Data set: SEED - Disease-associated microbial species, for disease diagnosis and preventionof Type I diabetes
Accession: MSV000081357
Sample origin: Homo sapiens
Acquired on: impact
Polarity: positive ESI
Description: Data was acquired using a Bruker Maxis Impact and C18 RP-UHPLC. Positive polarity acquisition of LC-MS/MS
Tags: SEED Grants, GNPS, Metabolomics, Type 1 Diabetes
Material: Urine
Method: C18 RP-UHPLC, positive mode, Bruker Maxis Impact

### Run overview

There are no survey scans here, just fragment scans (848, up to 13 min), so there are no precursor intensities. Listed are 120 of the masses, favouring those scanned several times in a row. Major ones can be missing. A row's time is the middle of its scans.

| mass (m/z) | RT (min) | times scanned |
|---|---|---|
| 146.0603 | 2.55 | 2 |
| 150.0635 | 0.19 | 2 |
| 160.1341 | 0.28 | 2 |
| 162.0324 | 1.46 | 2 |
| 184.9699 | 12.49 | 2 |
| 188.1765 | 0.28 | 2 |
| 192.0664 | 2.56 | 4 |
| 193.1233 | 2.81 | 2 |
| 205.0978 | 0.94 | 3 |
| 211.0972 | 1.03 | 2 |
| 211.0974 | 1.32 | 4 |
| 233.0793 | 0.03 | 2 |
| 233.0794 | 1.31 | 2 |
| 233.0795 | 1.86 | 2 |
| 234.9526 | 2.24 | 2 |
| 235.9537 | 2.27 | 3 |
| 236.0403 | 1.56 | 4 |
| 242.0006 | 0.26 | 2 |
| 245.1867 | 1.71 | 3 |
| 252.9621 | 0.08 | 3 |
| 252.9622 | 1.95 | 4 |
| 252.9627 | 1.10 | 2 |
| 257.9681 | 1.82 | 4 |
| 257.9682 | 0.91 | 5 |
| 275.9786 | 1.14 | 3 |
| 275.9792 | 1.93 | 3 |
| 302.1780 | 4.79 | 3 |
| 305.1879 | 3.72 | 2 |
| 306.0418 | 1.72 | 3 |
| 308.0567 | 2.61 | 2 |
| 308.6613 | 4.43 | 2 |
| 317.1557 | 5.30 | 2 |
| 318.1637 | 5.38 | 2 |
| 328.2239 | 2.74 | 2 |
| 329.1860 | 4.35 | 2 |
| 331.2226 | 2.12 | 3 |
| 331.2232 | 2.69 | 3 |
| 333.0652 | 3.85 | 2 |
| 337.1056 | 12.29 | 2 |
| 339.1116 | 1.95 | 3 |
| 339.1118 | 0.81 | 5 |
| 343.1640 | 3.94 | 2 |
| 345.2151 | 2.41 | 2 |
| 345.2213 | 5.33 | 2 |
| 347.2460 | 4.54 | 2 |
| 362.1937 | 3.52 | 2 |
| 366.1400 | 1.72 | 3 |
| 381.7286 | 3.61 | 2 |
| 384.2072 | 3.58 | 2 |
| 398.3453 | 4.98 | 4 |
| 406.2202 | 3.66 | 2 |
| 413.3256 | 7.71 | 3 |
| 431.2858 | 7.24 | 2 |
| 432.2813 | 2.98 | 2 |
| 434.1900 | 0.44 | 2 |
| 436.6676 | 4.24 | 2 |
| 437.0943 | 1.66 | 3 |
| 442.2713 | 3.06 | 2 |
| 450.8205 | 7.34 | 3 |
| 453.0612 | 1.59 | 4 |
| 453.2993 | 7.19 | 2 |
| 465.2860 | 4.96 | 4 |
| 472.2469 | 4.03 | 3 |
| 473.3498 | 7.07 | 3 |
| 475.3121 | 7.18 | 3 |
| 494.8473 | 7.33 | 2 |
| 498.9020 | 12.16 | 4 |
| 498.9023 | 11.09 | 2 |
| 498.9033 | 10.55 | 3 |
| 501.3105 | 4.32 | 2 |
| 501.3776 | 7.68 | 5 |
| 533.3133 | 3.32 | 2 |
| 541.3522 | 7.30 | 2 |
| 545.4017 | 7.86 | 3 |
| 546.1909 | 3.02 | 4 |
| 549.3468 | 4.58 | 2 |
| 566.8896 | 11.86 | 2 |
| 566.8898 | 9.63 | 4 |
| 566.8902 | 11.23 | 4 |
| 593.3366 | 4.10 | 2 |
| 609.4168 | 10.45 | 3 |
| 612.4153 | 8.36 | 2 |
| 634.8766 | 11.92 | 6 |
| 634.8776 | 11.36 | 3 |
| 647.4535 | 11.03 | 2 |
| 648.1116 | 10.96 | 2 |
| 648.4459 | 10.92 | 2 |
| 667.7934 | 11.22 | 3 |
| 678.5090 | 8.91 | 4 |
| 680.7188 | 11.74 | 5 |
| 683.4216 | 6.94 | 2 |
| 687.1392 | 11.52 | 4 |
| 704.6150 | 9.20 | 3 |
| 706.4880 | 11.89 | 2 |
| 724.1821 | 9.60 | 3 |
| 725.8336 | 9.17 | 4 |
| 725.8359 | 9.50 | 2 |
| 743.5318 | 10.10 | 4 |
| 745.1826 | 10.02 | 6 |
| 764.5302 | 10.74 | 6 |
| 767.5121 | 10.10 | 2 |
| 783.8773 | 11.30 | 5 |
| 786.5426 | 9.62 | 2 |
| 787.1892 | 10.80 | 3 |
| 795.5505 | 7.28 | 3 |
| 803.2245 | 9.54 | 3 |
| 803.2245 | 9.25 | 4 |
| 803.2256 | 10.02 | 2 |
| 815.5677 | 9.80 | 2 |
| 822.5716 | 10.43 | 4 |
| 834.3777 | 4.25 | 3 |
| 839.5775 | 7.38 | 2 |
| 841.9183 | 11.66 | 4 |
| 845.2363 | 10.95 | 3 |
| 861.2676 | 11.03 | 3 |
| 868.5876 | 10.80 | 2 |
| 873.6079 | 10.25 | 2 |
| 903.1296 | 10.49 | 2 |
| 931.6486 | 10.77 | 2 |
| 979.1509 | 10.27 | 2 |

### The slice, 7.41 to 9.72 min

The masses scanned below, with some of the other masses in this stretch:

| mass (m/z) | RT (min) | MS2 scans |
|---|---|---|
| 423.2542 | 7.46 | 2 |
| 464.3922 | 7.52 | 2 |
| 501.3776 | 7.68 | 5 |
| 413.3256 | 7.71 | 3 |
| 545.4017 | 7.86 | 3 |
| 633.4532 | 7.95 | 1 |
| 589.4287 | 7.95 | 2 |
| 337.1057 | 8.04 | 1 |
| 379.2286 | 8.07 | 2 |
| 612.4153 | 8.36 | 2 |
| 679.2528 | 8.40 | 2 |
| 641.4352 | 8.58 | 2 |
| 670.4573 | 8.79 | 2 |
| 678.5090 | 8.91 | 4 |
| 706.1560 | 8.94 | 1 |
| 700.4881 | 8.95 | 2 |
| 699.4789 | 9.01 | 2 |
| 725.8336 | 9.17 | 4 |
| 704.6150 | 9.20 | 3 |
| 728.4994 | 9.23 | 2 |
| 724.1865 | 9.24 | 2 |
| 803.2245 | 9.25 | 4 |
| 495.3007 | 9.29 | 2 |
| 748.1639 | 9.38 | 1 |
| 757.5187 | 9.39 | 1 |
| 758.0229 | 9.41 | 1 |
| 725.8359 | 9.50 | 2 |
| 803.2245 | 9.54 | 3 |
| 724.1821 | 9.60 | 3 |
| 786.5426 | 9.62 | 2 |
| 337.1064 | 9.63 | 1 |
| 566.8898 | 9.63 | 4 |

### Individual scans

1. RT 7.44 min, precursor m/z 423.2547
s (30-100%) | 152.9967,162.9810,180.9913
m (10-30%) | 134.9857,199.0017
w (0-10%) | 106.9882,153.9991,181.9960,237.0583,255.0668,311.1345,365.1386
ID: [M+H]+ of C20H39O7P; best candidate, uncertain: dibutyl 2-dibutoxyphosphorylbutanedioate, CCCCOC(=O)CC(C(=O)OCCCC)P(=O)(OCCCC)OCCCC. This scan alone may not settle the call. (p = 0.50).
Peak assignments: 134.9857 C3H4O4P+; 152.9967 C3H6O5P+; 162.9810 C4H4O5P+; 180.9913 C4H6O6P+
Structure candidates for C20H39O7P [M+H]+, most likely first: dibutyl 2-dibutoxyphosphorylbutanedioate, CCCCOC(=O)CC(C(=O)OCCCC)P(=O)(OCCCC)OCCCC (0.50); other (0.50)

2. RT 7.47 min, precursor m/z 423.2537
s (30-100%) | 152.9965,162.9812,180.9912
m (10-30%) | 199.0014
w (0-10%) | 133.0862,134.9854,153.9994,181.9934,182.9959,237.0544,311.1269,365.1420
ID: C20H40O7P+; most likely C20H39O7P as [M+H]+. No structure assigned. This scan alone may not settle the call. (p = 0.78).
Peak assignments: 134.9854 C3H4O4P+; 152.9965 C3H6O5P+; 180.9912 C4H6O6P+; 237.0544 C8H14O6P+ loss of C12H26O
Structure candidates for C20H39O7P [M+H]+, most likely first: dibutyl 2-dibutoxyphosphorylbutanedioate, CCCCOC(=O)CC(C(=O)OCCCC)P(=O)(OCCCC)OCCCC (0.45); other (0.55)

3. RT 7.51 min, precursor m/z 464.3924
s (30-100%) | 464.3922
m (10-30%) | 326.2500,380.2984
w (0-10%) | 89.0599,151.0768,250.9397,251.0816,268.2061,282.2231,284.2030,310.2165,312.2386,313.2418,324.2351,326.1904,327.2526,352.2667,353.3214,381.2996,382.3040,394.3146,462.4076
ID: C32H50NO+; most likely C32H49NO as [M+H]+. No structure assigned. (p = 0.72).
Peak assignments: 268.2061 C19H26N+ loss of C13H24O; 282.2231 C20H28N+ loss of C12H22O; 284.2030 C19H26NO+ loss of C13H24; 310.2165 C21H28NO+ loss of C11H22; 324.2351 C22H30NO+ loss of C10H20; 326.2500 C22H32NO+ loss of C10H18; 352.2667 C24H34NO+ loss of C8H16; 353.3214 C26H41+ loss of C6H9NO; 380.2984 C26H38NO+ loss of C6H12; 394.3146 C27H40NO+ loss of C5H10; 464.3922 precursor

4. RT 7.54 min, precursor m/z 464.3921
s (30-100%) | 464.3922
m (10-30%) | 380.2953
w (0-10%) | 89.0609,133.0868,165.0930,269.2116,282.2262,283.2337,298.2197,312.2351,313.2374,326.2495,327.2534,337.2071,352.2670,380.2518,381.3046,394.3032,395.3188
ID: C32H50NO+; most likely C32H49NO as [M+H]+. No structure assigned. (p = 0.72).
Peak assignments: 298.2197 C20H28NO+ loss of C12H22; 312.2351 C21H30NO+ loss of C11H20; 326.2495 C22H32NO+ loss of C10H18; 352.2670 C24H34NO+ loss of C8H16; 380.2953 C26H38NO+ loss of C6H12; 464.3922 precursor

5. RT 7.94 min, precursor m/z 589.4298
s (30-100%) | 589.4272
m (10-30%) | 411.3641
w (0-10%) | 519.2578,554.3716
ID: [M+Na]+ of C30H62O9; a weak lead is CCCCCCCCCCCCCCOCCOCCOCCOCCOCCOCCOCCOCCO or something close to it. This ion alone may not settle the call. (p = 0.54)

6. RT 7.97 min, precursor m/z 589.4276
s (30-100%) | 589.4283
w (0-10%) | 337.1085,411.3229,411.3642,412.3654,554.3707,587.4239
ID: Tentative composition C30H62NaO9+. This ion alone may not settle the call.

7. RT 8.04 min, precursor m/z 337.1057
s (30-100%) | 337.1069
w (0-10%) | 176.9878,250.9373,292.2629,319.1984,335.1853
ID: Tentative composition C18H18NaO5+. This ion alone may not settle the call.

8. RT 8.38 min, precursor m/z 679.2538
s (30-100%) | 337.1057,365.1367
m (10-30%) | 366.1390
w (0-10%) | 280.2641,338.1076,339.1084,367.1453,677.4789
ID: Candidate ion formulas, none certain: C40H39O10+, score 0.30.

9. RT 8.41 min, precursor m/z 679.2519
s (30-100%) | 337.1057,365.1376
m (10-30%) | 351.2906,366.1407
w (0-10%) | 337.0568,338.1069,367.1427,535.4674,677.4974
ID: Candidate ion formulas, none certain: C40H39O10+, score 0.30.

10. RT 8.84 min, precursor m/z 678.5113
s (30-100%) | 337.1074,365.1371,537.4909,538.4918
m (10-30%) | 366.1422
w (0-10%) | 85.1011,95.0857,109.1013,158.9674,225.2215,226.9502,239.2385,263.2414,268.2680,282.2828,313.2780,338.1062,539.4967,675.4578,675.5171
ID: Lipid: PE 31:0 (C36H72NO8P, [M+H]+).
Peak assignments: 85.1011 C6H13+; 95.0857 C7H11+; 537.4909 C34H65O4+ loss of C2H8NO4P

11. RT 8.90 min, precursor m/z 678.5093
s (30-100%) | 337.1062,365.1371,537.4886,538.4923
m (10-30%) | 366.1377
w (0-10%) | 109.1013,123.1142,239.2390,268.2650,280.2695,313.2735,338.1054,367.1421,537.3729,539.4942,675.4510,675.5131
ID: Lipid: PE 31:0 (C36H72NO8P, [M+H]+).
Peak assignments: 109.1013 C8H13+; 239.2390 C16H31O+; 268.2650 C17H34NO+; 537.4886 C34H65O4+ loss of C2H8NO4P

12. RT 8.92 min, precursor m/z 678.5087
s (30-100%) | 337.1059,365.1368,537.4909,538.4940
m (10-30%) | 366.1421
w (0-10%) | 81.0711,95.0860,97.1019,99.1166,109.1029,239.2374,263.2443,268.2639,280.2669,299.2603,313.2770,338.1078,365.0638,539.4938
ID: [M+H]+ of PE 31:0, C36H72NO8P (rule-based lipid annotation).
Peak assignments: 95.0860 C7H11+; 97.1019 C7H13+; 239.2374 C16H31O+; 268.2639 C17H34NO+; 280.2669 C18H34NO+; 537.4909 C34H65O4+ loss of C2H8NO4P

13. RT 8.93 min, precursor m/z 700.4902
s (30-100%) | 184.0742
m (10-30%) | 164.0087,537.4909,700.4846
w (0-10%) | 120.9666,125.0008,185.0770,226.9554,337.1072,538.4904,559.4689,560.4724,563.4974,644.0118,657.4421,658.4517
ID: Appears at about the same time as scan 10, and the two masses fit one molecule, C36H72NO8P, as [M+H]+ there and [M+Na]+ here. That would make the ion C36H72NNaO8P+.
Peak assignments: 164.0087 C2H8NNaO4P+; 559.4689 C34H64NaO4+ loss of C2H8NO4P; 560.4724 C35H62NO4+; 657.4421 C34H67NaO8P+ loss of C2H5N; 700.4846 precursor

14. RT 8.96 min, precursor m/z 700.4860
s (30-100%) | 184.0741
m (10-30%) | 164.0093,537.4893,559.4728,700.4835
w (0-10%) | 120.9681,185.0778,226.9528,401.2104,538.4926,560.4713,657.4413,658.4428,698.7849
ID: Comes out with scan 10, and the two masses fit one molecule, C36H72NO8P, as [M+H]+ there and [M+Na]+ here. The ion is then C36H72NNaO8P+.
Peak assignments: 120.9681 C2H2O4P+; 559.4728 C34H64NaO4+ loss of C2H8NO4P; 657.4413 C34H67NaO8P+ loss of C2H5N; 700.4835 precursor

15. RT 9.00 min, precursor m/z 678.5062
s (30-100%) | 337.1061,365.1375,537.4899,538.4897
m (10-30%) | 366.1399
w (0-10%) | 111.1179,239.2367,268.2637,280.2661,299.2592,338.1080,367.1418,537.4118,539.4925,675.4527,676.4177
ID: Lipid: PE 31:0 (C36H72NO8P, [M+H]+).
Peak assignments: 239.2367 C16H31O+; 268.2637 C17H34NO+; 280.2661 C18H34NO+; 537.4899 C34H65O4+ loss of C2H8NO4P

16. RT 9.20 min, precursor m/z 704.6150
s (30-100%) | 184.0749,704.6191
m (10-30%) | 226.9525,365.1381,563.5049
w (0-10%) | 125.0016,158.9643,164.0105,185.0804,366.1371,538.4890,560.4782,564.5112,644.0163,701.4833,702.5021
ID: Candidate ion formulas, none certain: C44H82NO5+, score 0.17.

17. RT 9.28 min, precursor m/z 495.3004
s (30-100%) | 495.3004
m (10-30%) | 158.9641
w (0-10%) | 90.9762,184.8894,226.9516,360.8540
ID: Ion formula C29H45NaO3P+; adduct and structure open. This ion alone may not settle the call.

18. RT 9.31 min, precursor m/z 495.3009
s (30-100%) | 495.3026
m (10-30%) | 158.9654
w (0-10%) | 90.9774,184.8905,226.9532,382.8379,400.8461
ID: Ion formula C29H45NaO3P+; adduct and structure open. This ion alone may not settle the call.

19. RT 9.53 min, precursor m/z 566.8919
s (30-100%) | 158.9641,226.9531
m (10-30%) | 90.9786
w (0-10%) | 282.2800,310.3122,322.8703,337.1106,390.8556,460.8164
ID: Likely salt cluster ion. (p = 0.80)

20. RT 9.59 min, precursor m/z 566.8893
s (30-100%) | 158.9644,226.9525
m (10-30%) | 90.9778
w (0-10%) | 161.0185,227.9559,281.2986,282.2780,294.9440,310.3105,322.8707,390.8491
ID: Likely salt cluster ion. (p = 0.80)

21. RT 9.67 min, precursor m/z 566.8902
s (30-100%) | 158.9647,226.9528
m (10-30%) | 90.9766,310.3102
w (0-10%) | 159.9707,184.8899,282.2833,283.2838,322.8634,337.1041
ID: Likely salt cluster ion. (p = 0.80)

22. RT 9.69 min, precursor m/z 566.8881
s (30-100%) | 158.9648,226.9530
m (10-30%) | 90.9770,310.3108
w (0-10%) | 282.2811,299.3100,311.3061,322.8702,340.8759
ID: Likely salt cluster ion. (p = 0.80)

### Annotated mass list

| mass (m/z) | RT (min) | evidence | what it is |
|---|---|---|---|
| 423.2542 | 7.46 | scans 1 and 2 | tentatively dibutyl 2-dibutoxyphosphorylbutanedioate, C20H39O7P [M+H]+, usually a lab contaminant |
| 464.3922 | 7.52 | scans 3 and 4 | probably C32H49NO [M+H]+ |
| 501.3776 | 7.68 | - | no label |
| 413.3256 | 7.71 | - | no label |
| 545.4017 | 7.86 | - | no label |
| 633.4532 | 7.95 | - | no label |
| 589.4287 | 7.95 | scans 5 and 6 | tentatively CCCCCCCCCCCCCCOCCOCCOCCOCCOCCOCCOCCOCCO or an isomer, C30H62O9 [M+Na]+, usually a lab contaminant |
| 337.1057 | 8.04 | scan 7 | tentatively C18H18NaO5+ |
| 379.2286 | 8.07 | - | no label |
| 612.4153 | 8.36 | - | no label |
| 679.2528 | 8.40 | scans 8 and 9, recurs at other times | no label (perhaps background, or a peak's tail) |
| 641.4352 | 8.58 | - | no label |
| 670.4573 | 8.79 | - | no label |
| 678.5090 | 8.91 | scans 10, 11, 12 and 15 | PE 31:0, C36H72NO8P [M+H]+ |
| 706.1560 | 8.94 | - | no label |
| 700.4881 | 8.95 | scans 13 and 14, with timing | probably [M+Na]+ of the molecule that gives 678.5090 (PE 31:0) |
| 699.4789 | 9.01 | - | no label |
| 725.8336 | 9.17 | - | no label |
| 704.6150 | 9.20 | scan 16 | no label |
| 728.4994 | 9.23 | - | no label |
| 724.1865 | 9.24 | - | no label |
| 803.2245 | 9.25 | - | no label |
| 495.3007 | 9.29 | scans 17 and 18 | probably C29H45NaO3P+ |
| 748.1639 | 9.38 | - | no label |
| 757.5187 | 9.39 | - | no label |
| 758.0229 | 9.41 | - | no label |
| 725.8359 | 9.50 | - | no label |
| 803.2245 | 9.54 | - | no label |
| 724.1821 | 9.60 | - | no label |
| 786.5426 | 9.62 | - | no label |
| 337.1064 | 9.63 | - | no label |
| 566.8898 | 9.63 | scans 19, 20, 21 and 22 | probably a salt cluster ion |

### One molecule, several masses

- At 8.91 min, 2 masses probably come from one molecule, PE 31:0 (C36H72NO8P): 678.5090 [M+H]+ and 700.4881 [M+Na]+.